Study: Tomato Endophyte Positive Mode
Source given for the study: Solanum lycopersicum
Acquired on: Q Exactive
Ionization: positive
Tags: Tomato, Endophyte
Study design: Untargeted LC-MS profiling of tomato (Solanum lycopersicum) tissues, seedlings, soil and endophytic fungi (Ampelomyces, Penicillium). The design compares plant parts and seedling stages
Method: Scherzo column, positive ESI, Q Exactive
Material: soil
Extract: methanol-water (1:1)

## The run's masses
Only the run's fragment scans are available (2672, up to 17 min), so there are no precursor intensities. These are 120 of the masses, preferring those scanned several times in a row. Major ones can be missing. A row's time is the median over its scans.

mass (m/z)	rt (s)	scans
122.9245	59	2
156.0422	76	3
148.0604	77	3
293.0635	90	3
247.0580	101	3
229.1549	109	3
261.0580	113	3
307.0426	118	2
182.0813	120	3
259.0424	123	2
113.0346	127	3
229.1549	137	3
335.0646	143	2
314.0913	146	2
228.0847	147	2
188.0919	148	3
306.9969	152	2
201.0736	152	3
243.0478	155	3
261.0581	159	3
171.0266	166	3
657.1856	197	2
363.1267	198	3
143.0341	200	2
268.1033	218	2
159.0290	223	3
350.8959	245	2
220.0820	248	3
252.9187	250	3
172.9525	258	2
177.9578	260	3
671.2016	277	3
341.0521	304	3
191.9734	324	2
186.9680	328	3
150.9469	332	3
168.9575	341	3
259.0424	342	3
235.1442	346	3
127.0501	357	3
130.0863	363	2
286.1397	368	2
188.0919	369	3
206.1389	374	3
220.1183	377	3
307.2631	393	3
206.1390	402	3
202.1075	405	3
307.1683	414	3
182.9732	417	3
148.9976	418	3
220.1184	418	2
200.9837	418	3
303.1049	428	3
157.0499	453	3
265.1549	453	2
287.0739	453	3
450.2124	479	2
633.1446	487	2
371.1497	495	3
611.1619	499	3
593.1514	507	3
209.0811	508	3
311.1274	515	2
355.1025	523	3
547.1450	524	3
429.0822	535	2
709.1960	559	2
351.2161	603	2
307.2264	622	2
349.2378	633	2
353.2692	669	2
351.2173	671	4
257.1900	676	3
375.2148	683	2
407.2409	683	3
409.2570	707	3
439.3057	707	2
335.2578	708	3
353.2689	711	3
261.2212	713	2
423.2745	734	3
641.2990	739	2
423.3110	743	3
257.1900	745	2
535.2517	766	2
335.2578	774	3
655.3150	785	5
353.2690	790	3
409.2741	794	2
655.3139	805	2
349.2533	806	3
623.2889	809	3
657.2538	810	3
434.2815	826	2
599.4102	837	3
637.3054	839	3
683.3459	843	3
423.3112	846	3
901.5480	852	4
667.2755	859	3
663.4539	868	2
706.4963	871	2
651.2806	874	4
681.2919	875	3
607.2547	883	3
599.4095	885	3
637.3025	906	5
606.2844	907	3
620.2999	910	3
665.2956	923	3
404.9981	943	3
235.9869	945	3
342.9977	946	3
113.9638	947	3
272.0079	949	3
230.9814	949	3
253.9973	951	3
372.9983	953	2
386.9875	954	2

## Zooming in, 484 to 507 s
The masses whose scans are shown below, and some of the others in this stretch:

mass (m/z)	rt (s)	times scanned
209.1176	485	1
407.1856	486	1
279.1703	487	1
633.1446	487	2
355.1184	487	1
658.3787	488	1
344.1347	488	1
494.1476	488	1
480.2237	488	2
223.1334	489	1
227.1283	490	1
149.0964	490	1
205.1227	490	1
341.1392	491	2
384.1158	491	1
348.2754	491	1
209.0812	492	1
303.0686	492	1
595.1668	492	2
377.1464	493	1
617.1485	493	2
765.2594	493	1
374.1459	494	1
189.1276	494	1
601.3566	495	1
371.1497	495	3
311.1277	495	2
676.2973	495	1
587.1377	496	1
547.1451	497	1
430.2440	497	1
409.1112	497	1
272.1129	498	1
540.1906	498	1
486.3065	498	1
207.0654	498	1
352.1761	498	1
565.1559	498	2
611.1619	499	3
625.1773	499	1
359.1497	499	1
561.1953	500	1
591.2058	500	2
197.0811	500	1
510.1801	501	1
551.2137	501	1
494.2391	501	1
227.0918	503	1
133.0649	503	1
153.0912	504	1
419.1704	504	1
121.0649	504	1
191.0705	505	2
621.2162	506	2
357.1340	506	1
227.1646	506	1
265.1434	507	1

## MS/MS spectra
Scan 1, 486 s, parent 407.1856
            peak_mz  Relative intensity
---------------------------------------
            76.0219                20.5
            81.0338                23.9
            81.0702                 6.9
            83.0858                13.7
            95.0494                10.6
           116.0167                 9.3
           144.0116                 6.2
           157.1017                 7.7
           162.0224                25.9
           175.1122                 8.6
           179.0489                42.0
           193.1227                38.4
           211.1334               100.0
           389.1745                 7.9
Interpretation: Tentative composition C17H31N2O7S+.
Fragment ions:
- 76.0219: C2H6NS+
- 81.0338: C5H5O+
- 81.0702: C6H9+
- 83.0858: C6H11+
- 95.0494: C6H7O+
- 116.0167: C4H6NOS+
- 144.0116: C5H6NO2S+
- 157.1017: C12H13+
- 162.0224: C5H8NO3S+
- 175.1122: C12H15O+
- 193.1227: C12H17O2+
- 211.1334: C12H19O3+
- 389.1745: C17H29N2O6S+ (loss of H2O)

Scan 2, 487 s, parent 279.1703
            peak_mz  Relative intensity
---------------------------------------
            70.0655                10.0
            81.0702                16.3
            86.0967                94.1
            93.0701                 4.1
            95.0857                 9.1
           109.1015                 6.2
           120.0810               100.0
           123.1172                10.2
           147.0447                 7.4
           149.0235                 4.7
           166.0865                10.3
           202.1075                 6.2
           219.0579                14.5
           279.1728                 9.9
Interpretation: Likely formula C15H22N2O3 ([M+H]+, ion C15H23N2O3+). Likely class: Carboxylic acids and derivatives.
Ranked candidates for C15H22N2O3 [M+H]+:
- H-Leu-Phe-OH, CC(C)CC(N)C(=O)NC(Cc1ccccc1)C(=O)O (0.12)
- H-Phe-Leu-OH, CC(C)CC(NC(=O)C(N)Cc1ccccc1)C(=O)O (0.06)
- H-Ile-Phe, CCC(C)C(N)C(=O)NC(Cc1ccccc1)C(=O)O (0.05)
- Phenylalanylisoleucine, CCC(C)C(NC(=O)C(N)Cc1ccccc1)C(=O)O (0.03)
- not listed (0.74)
Fragment ions:
- 70.0655: C4H8N+
- 81.0702: C6H9+
- 86.0967: C5H12N+
- 93.0701: C7H9+
- 95.0857: C7H11+
- 109.1015: C8H13+
- 120.0810: C8H10N+
- 123.1172: C9H15+
- 147.0447: C9H7O2+
- 149.0235: C8H5O3+
- 166.0865: C9H12NO2+
- 279.1728: precursor

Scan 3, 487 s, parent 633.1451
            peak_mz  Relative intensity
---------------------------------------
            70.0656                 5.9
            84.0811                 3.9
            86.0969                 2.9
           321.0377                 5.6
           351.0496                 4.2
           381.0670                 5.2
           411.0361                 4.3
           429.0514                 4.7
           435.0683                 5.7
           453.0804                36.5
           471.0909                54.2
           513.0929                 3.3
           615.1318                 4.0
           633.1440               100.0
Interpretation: Losses from the precursor: C6H10O5 to 471.0909, C6H12O6 to 453.0804. Fragments with one fitting formula: 86.0969 C5H12N+, 84.0811 C5H10N+, 70.0656 C4H8N+.

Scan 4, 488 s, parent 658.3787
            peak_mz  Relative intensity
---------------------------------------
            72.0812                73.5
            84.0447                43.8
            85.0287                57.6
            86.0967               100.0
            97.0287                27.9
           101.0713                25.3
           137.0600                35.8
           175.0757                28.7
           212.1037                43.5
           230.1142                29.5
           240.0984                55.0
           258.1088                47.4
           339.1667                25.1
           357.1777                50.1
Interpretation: Fragments with one fitting formula: 101.0713 C4H9N2O+, 97.0287 C5H5O2+, 86.0967 C5H12N+, 85.0287 C4H5O2+, 84.0447 C4H6NO+, 72.0812 C4H10N+. Possible markers: 86.0967 (leucine or isoleucine immonium), 84.0447 (glutamate or glutamine fragment).

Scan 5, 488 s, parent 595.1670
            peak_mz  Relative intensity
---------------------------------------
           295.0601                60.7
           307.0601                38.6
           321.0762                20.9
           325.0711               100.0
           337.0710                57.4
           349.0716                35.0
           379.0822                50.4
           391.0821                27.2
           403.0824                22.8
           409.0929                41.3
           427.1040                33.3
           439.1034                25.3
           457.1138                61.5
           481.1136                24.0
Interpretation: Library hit: Vicenin 2; C27H30O15; [M+H]+; O=c1cc(-c2ccc(O)cc2)oc2c(C3OC(CO)C(O)C(O)C3O)c(O)c(C3OC(CO)C(O)C(O)C3O)c(O)c12. Could also be 5,7-dihydroxy-3-(4-hydroxyphenyl)-6,8-bis[3,4,5-trihydroxy-6-(hydroxymethyl)oxan-2-yl]chromen-4-one (O=c1c(-c2ccc(O)cc2)coc2c(C3OC(CO)C(O)C(O)C3O)c(O)c(C3OC(CO)C(O)C(O)C3O)c(O)c12). Class: Phenylpropanoids and polyketides > Flavonoids.
Fragment ions:
- 295.0601: C17H11O5+
- 307.0601: C18H11O5+
- 321.0762: C19H13O5+
- 325.0711: C18H13O6+
- 337.0710: C19H13O6+
- 427.1040: C22H19O9+
- 457.1138: C23H21O10+
- 481.1136: C25H21O10+

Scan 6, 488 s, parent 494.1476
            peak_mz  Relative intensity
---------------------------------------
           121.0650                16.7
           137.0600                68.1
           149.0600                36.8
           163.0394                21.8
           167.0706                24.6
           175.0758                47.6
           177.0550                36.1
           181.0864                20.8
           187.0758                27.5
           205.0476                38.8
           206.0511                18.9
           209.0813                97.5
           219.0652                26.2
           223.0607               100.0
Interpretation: Likely calcium adduct ion: CaC17H32N3O9S+.

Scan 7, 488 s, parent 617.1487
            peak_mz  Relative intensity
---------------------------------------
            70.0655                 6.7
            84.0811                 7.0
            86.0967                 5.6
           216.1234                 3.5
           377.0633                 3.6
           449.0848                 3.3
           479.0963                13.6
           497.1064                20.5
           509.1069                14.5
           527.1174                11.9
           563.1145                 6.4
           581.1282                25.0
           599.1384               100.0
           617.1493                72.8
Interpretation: Comes out with scan 5, and the two masses fit one molecule, C27H30O15, as [M+H]+ there and [M+Na]+ here. [M+Na]+ of C27H30O15, probably Vicenin 2, O=c1cc(-c2ccc(O)cc2)oc2c(C3OC(CO)C(O)C(O)C3O)c(O)c(C3OC(CO)C(O)C(O)C3O)c(O)c12. Likely class: Flavonoids.
Ranked candidates for C27H30O15 [M+Na]+:
- Vicenin 2, O=c1cc(-c2ccc(O)cc2)oc2c(C3OC(CO)C(O)C(O)C3O)c(O)c(C3OC(CO)C(O)C(O)C3O)c(O)c12 (0.82)
- O=c1c(-c2ccc(O)cc2)coc2c(C3OC(CO)C(O)C(O)C3O)c(O)c(C3OC(CO)C(O)C(O)C3O)c(O)c12 (0.04)
- not listed (0.14)
Fragment ions:
- 599.1384: C27H28NaO14+ (loss of H2O)
- 617.1493: precursor

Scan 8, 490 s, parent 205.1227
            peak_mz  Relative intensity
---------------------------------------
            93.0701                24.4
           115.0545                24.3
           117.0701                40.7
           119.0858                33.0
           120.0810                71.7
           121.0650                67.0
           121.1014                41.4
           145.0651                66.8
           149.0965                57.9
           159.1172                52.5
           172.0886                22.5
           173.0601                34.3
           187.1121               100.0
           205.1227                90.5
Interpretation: Losses from the precursor: H2O to 187.1121, CH2O2 to 159.1172. Fragments with one fitting formula: 159.1172 C12H15+, 149.0965 C10H13O+, 121.1014 C9H13+, 121.0650 C8H9O+, 119.0858 C9H11+, 117.0701 C9H9+, 115.0545 C9H7+, 93.0701 C7H9+.

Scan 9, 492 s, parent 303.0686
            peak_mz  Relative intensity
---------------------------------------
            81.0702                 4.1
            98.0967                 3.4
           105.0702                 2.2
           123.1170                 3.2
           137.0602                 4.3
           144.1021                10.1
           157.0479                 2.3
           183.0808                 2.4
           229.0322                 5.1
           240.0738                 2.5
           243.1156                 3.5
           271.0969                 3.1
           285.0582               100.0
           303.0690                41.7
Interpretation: Losses from the precursor: H2O to 285.0582.

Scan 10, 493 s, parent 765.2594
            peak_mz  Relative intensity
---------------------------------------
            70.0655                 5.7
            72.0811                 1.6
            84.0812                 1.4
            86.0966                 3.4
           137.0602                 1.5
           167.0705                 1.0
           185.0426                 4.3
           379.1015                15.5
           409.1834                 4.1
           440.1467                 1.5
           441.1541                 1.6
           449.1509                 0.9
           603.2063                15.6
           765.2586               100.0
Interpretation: Losses from the precursor: C6H10O5 to 603.2063, C12H20O10 to 441.1541. Fragments with one fitting formula: 86.0966 C5H12N+, 84.0812 C5H10N+, 72.0811 C4H10N+, 70.0655 C4H8N+. Possible markers: 86.0966 (leucine or isoleucine immonium), 70.0655 (proline immonium).

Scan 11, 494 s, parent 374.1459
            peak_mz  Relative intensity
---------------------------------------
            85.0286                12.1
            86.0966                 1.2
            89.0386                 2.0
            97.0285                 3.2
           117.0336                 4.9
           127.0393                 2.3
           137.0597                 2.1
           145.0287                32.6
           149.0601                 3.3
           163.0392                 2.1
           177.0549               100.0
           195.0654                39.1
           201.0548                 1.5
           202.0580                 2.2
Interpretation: [M+NH4]+ of C16H20O9; a weak lead is COc1cc(C=CC(=O)O)ccc1OC1OC(CO)C(O)C(O)C1O or something close to it. Likely class: Organooxygen compounds.
Fragment ions:
- 85.0286: C4H5O2+
- 117.0336: C8H5O+
- 145.0287: C9H5O2+
- 177.0549: C10H9O3+
- 195.0654: C10H11O4+

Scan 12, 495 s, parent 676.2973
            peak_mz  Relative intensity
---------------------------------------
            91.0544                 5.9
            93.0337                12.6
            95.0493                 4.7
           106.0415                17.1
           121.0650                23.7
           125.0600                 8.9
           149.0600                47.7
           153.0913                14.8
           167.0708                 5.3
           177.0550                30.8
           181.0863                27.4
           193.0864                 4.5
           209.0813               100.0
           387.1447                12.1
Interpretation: Likely formula C34H42O13 ([M+NH4]+, ion C34H46NO13+).
Fragment ions:
- 91.0544: C7H7+
- 93.0337: C6H5O+
- 95.0493: C6H7O+
- 106.0415: C7H6O+•
- 121.0650: C8H9O+
- 125.0600: C7H9O2+
- 149.0600: C9H9O2+
- 153.0913: C9H13O2+
- 167.0708: C9H11O3+
- 177.0550: C10H9O3+
- 181.0863: C10H13O3+
- 193.0864: C11H13O3+
- 209.0813: C11H13O4+
- 387.1447: C21H23O7+

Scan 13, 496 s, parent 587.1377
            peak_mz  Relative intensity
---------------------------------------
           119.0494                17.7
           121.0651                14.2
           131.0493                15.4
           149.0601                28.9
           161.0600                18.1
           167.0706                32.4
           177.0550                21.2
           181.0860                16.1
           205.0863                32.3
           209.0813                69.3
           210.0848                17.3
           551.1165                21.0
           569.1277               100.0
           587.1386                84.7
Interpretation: Ranked ion formulas (unconfirmed): C23H27N2O16+, score 0.30. Losses from the precursor: H2O to 569.1277, 2 H2O to 551.1165. Fragments with one fitting formula: 121.0651 C8H9O+.

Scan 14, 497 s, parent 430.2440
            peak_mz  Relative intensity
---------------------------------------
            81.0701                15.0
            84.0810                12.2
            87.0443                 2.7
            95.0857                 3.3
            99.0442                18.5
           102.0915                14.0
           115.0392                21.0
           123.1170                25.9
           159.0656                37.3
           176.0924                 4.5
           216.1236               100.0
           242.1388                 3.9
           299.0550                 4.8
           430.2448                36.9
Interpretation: [M+H]+ of C21H35NO8, probably COC(=O)CCC(=O)OCCN1C(C)(C)CC(OC(=O)CCC(=O)OC)CC1(C)C. Likely class: Carboxylic acids and derivatives.
Ranked candidates for C21H35NO8 [M+H]+:
- COC(=O)CCC(=O)OCCN1C(C)(C)CC(OC(=O)CCC(=O)OC)CC1(C)C (0.77)
- not listed (0.23)
Fragment ions:
- 81.0701: C6H9+
- 84.0810: C5H10N+ tetrahydropyridinium (piperidine type)
- 99.0442: C5H7O2+
- 102.0915: C5H12NO+
- 115.0392: C5H7O3+ from *C(=O)CCC(=O)OC
- 123.1170: C9H15+
- 159.0656: C7H11O4+ from *CCOC(=O)CCC(=O)OC
- 176.0924: C7H14NO4+
- 216.1236: C10H18NO4+
- 430.2448: precursor

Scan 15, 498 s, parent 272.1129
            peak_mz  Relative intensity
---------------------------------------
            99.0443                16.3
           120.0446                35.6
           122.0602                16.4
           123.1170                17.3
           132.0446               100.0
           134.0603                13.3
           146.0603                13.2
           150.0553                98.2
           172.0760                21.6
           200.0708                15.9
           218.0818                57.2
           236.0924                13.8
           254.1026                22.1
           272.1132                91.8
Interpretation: [M+H]+ of C12H17NO6, probably O=C(O)c1ccccc1NCC(O)C(O)C(O)CO. Likely class: Benzene and substituted derivatives.
Ranked candidates for C12H17NO6 [M+H]+:
- O=C(O)c1ccccc1NCC(O)C(O)C(O)CO (0.70)
- not listed (0.30)
Fragment ions:
- 99.0443: C5H7O2+
- 120.0446: C7H6NO+
- 122.0602: C7H8NO+
- 123.1170: C9H15+
- 132.0446: C8H6NO+
- 134.0603: C8H8NO+
- 146.0603: C9H8NO+
- 150.0553: C8H8NO2+ from *CNc1ccccc1C(=O)O
- 172.0760: C11H10NO+
- 200.0708: C12H10NO2+
- 218.0818: C12H12NO3+ (loss of 3 H2O)
- 236.0924: C12H14NO4+ (loss of 2 H2O)
- 254.1026: C12H16NO5+ (loss of H2O)
- 272.1132: precursor

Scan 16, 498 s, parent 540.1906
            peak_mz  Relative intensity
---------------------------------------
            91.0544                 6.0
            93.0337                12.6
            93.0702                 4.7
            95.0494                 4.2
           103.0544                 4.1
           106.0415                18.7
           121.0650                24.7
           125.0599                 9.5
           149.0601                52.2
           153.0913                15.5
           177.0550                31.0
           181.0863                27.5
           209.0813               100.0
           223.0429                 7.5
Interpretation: Tentative composition C26H30N5O6S+. Another ion of the same compound would help confirm this.
Fragment ions:
- 91.0544: C7H7+
- 93.0337: C6H5O+
- 93.0702: C7H9+
- 95.0494: C6H7O+
- 103.0544: C8H7+
- 106.0415: C7H6O+•
- 121.0650: C8H9O+
- 125.0599: C7H9O2+
- 149.0601: C9H9O2+
- 153.0913: C9H13O2+
- 177.0550: C10H9O3+
- 181.0863: C10H13O3+
- 209.0813: C11H13O4+
- 223.0429: C11H11O3S+

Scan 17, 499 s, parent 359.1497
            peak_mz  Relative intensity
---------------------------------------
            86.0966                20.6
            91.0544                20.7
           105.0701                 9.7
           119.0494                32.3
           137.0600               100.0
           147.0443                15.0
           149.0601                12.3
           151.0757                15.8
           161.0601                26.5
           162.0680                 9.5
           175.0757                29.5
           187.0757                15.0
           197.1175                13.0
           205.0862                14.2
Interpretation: Fragments with one fitting formula: 105.0701 C8H9+, 91.0544 C7H7+, 86.0966 C5H12N+. Possible markers: 91.0544 (benzyl or tropylium), 86.0966 (leucine or isoleucine immonium).

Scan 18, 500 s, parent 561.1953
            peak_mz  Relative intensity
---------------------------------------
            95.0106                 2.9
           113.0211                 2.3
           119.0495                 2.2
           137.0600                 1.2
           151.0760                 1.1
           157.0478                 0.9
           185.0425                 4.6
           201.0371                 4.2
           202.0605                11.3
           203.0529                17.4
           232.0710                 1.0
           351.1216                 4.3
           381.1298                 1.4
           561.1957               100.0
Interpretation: [M+Na]+ of C26H34O12; a weak lead is COc1cc(C(OC2OC(CO)C(O)C(O)C2O)C(CO)Oc2ccc(C=CCO)cc2OC)ccc1O or something close to it. Likely class: Organooxygen compounds.
Ranked candidates for C26H34O12 [M+Na]+:
- COc1cc(C(OC2OC(CO)C(O)C(O)C2O)C(CO)Oc2ccc(C=CCO)cc2OC)ccc1O (0.23)
- COc1ccc(C(OC2OC(CO)C(O)C(O)C2O)C(CO)Oc2ccc(C=CCO)cc2OC)cc1O (0.10)
- Citrusin A, COc1cc(C=CCO)ccc1OC(CO)C(O)c1ccc(OC2OC(CO)C(O)C(O)C2O)c(OC)c1 (0.06)
- COc1cc(C(O)C(COC2OC(CO)C(O)C(O)C2O)Oc2ccc(C=CCO)cc2OC)ccc1O (0.05)
- not listed (0.56)
Fragment ions:
- 95.0106: C3H4NaO2+
- 113.0211: C3H6NaO3+
- 119.0495: C8H7O+
- 137.0600: C8H9O2+
- 151.0760: C9H11O2+
- 157.0478: C5H10NaO4+
- 185.0425: C6H10NaO5+
- 201.0371: C6H10NaO6+
- 202.0605: C10H11NaO3+•
- 203.0529: C6H12NaO6+
- 351.1216: C19H20NaO5+
- 381.1298: C20H22NaO6+
- 561.1957: precursor

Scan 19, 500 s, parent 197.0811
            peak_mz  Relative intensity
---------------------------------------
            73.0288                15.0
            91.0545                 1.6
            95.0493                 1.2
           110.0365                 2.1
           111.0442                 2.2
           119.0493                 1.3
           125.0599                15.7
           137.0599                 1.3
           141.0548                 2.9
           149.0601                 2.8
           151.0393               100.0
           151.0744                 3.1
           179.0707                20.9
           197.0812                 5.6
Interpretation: Tentatively beta-Hydroxypropiovanillone, COc1cc(C(=O)CCO)ccc1O (C10H12O4, [M+H]+). Likely class: Organooxygen compounds.
Ranked candidates for C10H12O4 [M+H]+:
- beta-Hydroxypropiovanillone, COc1cc(C(=O)CCO)ccc1O (0.58)
- 3-hydroxy-1-(3-hydroxy-4-methoxyphenyl)propan-1-one, COc1ccc(C(=O)CCO)cc1O (0.03)
- not listed (0.39)
Fragment ions:
- 73.0288: C3H5O2+
- 125.0599: C7H9O2+ (loss of C3H4O2)
- 151.0393: C8H7O3+ (loss of C2H6O)
- 179.0707: C10H11O3+ (loss of H2O)
- 197.0812: precursor

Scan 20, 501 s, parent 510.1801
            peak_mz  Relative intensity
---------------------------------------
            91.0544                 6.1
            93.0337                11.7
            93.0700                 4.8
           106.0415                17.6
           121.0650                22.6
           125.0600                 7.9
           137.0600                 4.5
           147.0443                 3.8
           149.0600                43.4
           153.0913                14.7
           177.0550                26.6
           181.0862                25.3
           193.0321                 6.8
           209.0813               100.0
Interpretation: Tentative composition C24H32NO9S+. This scan alone may not settle the call.
Fragment ions:
- 91.0544: C7H7+
- 93.0337: C6H5O+
- 93.0700: C7H9+
- 106.0415: C7H6O+•
- 121.0650: C8H9O+
- 125.0600: C7H9O2+
- 137.0600: C8H9O2+
- 149.0600: C9H9O2+
- 153.0913: C9H13O2+
- 177.0550: C10H9O3+
- 181.0862: C10H13O3+
- 193.0321: C10H9O2S+
- 209.0813: C11H13O4+

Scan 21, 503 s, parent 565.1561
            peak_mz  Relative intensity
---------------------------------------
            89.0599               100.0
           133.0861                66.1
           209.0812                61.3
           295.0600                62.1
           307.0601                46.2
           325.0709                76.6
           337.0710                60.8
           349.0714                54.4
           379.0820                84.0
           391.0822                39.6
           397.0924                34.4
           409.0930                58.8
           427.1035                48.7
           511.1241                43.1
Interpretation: Likely formula C26H28O14 ([M+H]+, ion C26H29O14+).
Fragment ions:
- 89.0599: C4H9O2+
- 133.0861: C6H13O3+
- 209.0812: C11H13O4+
- 295.0600: C17H11O5+
- 307.0601: C18H11O5+
- 325.0709: C18H13O6+
- 337.0710: C19H13O6+
- 397.0924: C21H17O8+
- 427.1035: C22H19O9+
- 511.1241: C26H23O11+ (loss of 3 H2O)

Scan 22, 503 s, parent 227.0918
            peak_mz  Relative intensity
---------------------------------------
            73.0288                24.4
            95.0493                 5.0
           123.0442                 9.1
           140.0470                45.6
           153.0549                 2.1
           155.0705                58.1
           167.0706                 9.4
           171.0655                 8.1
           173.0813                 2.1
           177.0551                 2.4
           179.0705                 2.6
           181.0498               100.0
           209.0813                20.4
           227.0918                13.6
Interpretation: [M+H]+ of C11H14O5, probably COc1cc(C(=O)CCO)cc(OC)c1O. Likely class: Organooxygen compounds.
Ranked candidates for C11H14O5 [M+H]+:
- COc1cc(C(=O)CCO)cc(OC)c1O (0.73)
- not listed (0.27)
Fragment ions:
- 73.0288: C3H5O2+
- 95.0493: C6H7O+
- 123.0442: C7H7O2+
- 140.0470: C7H8O3+•
- 155.0705: C8H11O3+ from *c1cc(OC)c(O)c(OC)c1
- 167.0706: C9H11O3+ (loss of C2H4O2)
- 171.0655: C8H11O4+ (loss of C3H4O)
- 181.0498: C9H9O4+ (loss of C2H6O)
- 209.0813: C11H13O4+ (loss of H2O)
- 227.0918: precursor

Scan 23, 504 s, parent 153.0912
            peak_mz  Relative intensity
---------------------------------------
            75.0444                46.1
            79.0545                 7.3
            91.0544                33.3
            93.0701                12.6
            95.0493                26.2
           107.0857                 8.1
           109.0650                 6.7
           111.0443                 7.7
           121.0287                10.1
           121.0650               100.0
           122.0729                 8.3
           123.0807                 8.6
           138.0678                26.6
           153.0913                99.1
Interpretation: The ion is C9H13O2+.
Fragment ions:
- 75.0444: C3H7O2+ (loss of C6H6)
- 79.0545: C6H7+ (loss of C3H6O2)
- 91.0544: C7H7+ (loss of C2H6O2)
- 93.0701: C7H9+ (loss of C2H4O2)
- 95.0493: C6H7O+ (loss of C3H6O)
- 107.0857: C8H11+ (loss of CH2O2)
- 109.0650: C7H9O+ (loss of C2H4O)
- 111.0443: C6H7O2+ (loss of C3H6)
- 121.0650: C8H9O+ (loss of CH4O)
- 123.0807: C8H11O+ (loss of CH2O)
- 138.0678: C8H10O2+•
- 153.0913: precursor

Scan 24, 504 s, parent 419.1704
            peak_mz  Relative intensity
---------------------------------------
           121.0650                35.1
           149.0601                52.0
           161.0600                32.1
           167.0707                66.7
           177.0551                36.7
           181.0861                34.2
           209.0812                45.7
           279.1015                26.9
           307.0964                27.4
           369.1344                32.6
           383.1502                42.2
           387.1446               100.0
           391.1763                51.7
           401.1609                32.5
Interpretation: Likely formula C22H26O8 ([M+H]+, ion C22H27O8+).
Fragment ions:
- 121.0650: C8H9O+
- 149.0601: C9H9O2+
- 161.0600: C10H9O2+
- 167.0707: C9H11O3+
- 177.0551: C10H9O3+
- 181.0861: C10H13O3+
- 209.0812: C11H13O4+
- 307.0964: C19H15O4+
- 369.1344: C21H21O6+
- 383.1502: C22H23O6+ (loss of 2 H2O)
- 387.1446: C21H23O7+ (loss of CH4O)
- 391.1763: C21H27O7+ (loss of CO)
- 401.1609: C22H25O7+ (loss of H2O)

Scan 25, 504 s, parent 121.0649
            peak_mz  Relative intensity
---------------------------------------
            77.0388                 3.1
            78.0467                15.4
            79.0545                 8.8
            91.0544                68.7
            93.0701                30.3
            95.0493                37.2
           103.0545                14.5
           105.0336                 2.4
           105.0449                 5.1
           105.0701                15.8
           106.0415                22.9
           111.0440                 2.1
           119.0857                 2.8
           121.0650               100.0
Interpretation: The ion is C8H9O+. Likely class: Benzene and substituted derivatives.
Fragment ions:
- 77.0388: C6H5+ (loss of C2H4O)
- 78.0467: C6H6+•
- 79.0545: C6H7+ (loss of C2H2O)
- 91.0544: C7H7+ (loss of CH2O)
- 93.0701: C7H9+ (loss of CO)
- 95.0493: C6H7O+ (loss of C2H2)
- 103.0545: C8H7+ (loss of H2O)
- 106.0415: C7H6O+•
- 121.0650: precursor

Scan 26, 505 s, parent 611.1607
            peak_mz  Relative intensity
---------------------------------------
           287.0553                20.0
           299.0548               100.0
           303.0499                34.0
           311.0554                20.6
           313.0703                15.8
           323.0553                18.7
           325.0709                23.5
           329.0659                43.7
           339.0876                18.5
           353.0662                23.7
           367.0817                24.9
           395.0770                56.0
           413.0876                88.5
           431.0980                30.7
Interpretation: The ion is C27H31O16+. Likely class: Flavonoids.
Fragment ions:
- 287.0553: C15H11O6+
- 299.0548: C16H11O6+
- 303.0499: C15H11O7+
- 311.0554: C17H11O6+
- 313.0703: C17H13O6+
- 323.0553: C18H11O6+
- 325.0709: C18H13O6+
- 329.0659: C17H13O7+
- 339.0876: C19H15O6+
- 353.0662: C19H13O7+
- 367.0817: C20H15O7+
- 413.0876: C21H17O9+
- 431.0980: C21H19O10+

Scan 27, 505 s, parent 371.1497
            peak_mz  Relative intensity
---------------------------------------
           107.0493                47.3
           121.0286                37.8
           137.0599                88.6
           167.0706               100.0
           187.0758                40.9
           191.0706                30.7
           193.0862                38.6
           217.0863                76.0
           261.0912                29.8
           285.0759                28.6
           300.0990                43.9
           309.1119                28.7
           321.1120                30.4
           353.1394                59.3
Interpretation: Tentative composition C21H23O6+.
Fragment ions:
- 107.0493: C7H7O+
- 121.0286: C7H5O2+
- 137.0599: C8H9O2+
- 167.0706: C9H11O3+
- 187.0758: C12H11O2+
- 191.0706: C11H11O3+
- 193.0862: C11H13O3+
- 217.0863: C13H13O3+
- 261.0912: C18H13O2+
- 285.0759: C16H13O5+ (loss of C5H10O)
- 300.0990: C17H16O5+•
- 309.1119: C19H17O4+ (loss of C2H6O2)
- 321.1120: C20H17O4+
- 353.1394: C21H21O5+ (loss of H2O)

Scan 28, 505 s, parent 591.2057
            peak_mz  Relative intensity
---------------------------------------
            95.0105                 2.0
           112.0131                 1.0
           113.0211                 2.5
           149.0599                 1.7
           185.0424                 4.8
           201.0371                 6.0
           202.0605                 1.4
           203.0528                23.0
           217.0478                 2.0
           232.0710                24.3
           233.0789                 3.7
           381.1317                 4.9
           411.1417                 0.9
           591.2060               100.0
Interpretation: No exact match. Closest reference: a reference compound, COc1ccc(C(OC2OC(CO)C(O)C(O)C2O)C(CO)Oc2ccc(C=CCO)cc2OC)cc1O ([M+Na]+ 561.1942), shifted by +30.0106 (+CH2O). Likely C27H36O13, observed as [M+Na]+. The formula is firmer than the structure.
Fragment ions:
- 113.0211: C3H6NaO3+
- 149.0599: C9H9O2+
- 185.0424: C6H10NaO5+
- 201.0371: C6H10NaO6+
- 203.0528: C6H12NaO6+
- 232.0710: C11H13NaO4+•
- 381.1317: C20H22NaO6+
- 411.1417: C21H24NaO7+
- 591.2060: precursor

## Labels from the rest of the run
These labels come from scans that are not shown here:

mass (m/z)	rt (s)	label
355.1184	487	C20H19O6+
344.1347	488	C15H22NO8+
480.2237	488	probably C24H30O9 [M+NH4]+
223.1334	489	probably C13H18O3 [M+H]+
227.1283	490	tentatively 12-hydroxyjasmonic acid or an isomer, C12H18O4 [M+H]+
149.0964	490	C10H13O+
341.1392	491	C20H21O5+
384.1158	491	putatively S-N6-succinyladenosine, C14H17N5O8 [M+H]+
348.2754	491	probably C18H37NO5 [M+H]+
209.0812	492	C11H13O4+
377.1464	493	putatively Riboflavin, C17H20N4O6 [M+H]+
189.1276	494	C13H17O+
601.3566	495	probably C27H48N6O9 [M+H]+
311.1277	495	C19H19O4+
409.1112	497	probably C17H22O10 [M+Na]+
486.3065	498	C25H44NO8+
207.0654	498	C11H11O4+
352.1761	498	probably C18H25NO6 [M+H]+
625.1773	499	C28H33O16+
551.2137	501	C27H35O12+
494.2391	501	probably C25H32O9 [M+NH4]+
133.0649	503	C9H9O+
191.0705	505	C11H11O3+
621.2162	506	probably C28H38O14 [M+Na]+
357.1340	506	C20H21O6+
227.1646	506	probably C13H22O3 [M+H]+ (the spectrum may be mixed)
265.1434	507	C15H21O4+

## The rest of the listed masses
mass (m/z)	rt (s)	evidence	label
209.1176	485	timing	probably [M+H-H2O]+ of the molecule that gives 227.1283 (tentatively 12-hydroxyjasmonic acid or an isomer)
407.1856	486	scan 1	tentatively C17H31N2O7S+
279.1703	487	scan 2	probably C15H22N2O3 [M+H]+
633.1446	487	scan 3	unknown
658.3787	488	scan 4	unknown
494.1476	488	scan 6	probably a calcium adduct ion
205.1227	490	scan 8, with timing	probably [M+H-H2O]+ of the molecule that gives 223.1334 (C13H18O3)
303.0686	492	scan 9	unknown
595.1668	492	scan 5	putatively Vicenin 2 or an isomer, C27H30O15 [M+H]+
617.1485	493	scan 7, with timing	probably [M+Na]+ of the molecule that gives 595.1668 (putatively Vicenin 2 or an isomer)
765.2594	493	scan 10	unknown
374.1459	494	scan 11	tentatively COc1cc(C=CC(=O)O)ccc1OC1OC(CO)C(O)C(O)C1O or an isomer, C16H20O9 [M+NH4]+
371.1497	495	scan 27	tentatively C21H23O6+
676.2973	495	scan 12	probably C34H42O13 [M+NH4]+
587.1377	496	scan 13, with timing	probably [M+Na]+ of the molecule that gives 565.1559 (C26H28O14)
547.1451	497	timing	probably [M+H-H2O]+ of the molecule that gives 565.1559 (C26H28O14)
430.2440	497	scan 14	likely COC(=O)CCC(=O)OCCN1C(C)(C)CC(OC(=O)CCC(=O)OC)CC1(C)C, C21H35NO8 [M+H]+, usually a lab contaminant
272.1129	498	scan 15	likely O=C(O)c1ccccc1NCC(O)C(O)C(O)CO, C12H17NO6 [M+H]+
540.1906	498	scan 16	tentatively C26H30N5O6S+
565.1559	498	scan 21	probably C26H28O14 [M+H]+
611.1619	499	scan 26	C27H31O16+
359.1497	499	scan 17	unknown
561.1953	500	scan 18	tentatively COc1cc(C(OC2OC(CO)C(O)C(O)C2O)C(CO)Oc2ccc(C=CCO)cc2OC)ccc1O or an isomer, C26H34O12 [M+Na]+
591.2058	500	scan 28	probably C27H36O13 [M+Na]+
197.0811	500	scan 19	tentatively beta-Hydroxypropiovanillone, C10H12O4 [M+H]+
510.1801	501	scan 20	tentatively C24H32NO9S+
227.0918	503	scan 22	likely COc1cc(C(=O)CCO)cc(OC)c1O, C11H14O5 [M+H]+
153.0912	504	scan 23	C9H13O2+
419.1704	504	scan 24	probably C22H26O8 [M+H]+
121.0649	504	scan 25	C8H9O+

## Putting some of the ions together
- At 489 s, 2 masses probably come from one molecule, C13H18O3: 223.1334 [M+H]+ and 205.1227 [M+H-H2O]+.
- At 490 s, 2 masses probably come from one molecule, tentatively 12-hydroxyjasmonic acid or an isomer (C12H18O4): 227.1283 [M+H]+ and 209.1176 [M+H-H2O]+.
- At 492 s, 2 masses probably come from one molecule, putatively Vicenin 2 or an isomer (C27H30O15): 595.1668 [M+H]+ and 617.1485 [M+Na]+.
- At 498 s, 3 masses probably come from one molecule, C26H28O14: 565.1559 [M+H]+, 587.1377 [M+Na]+ and 547.1451 [M+H-H2O]+.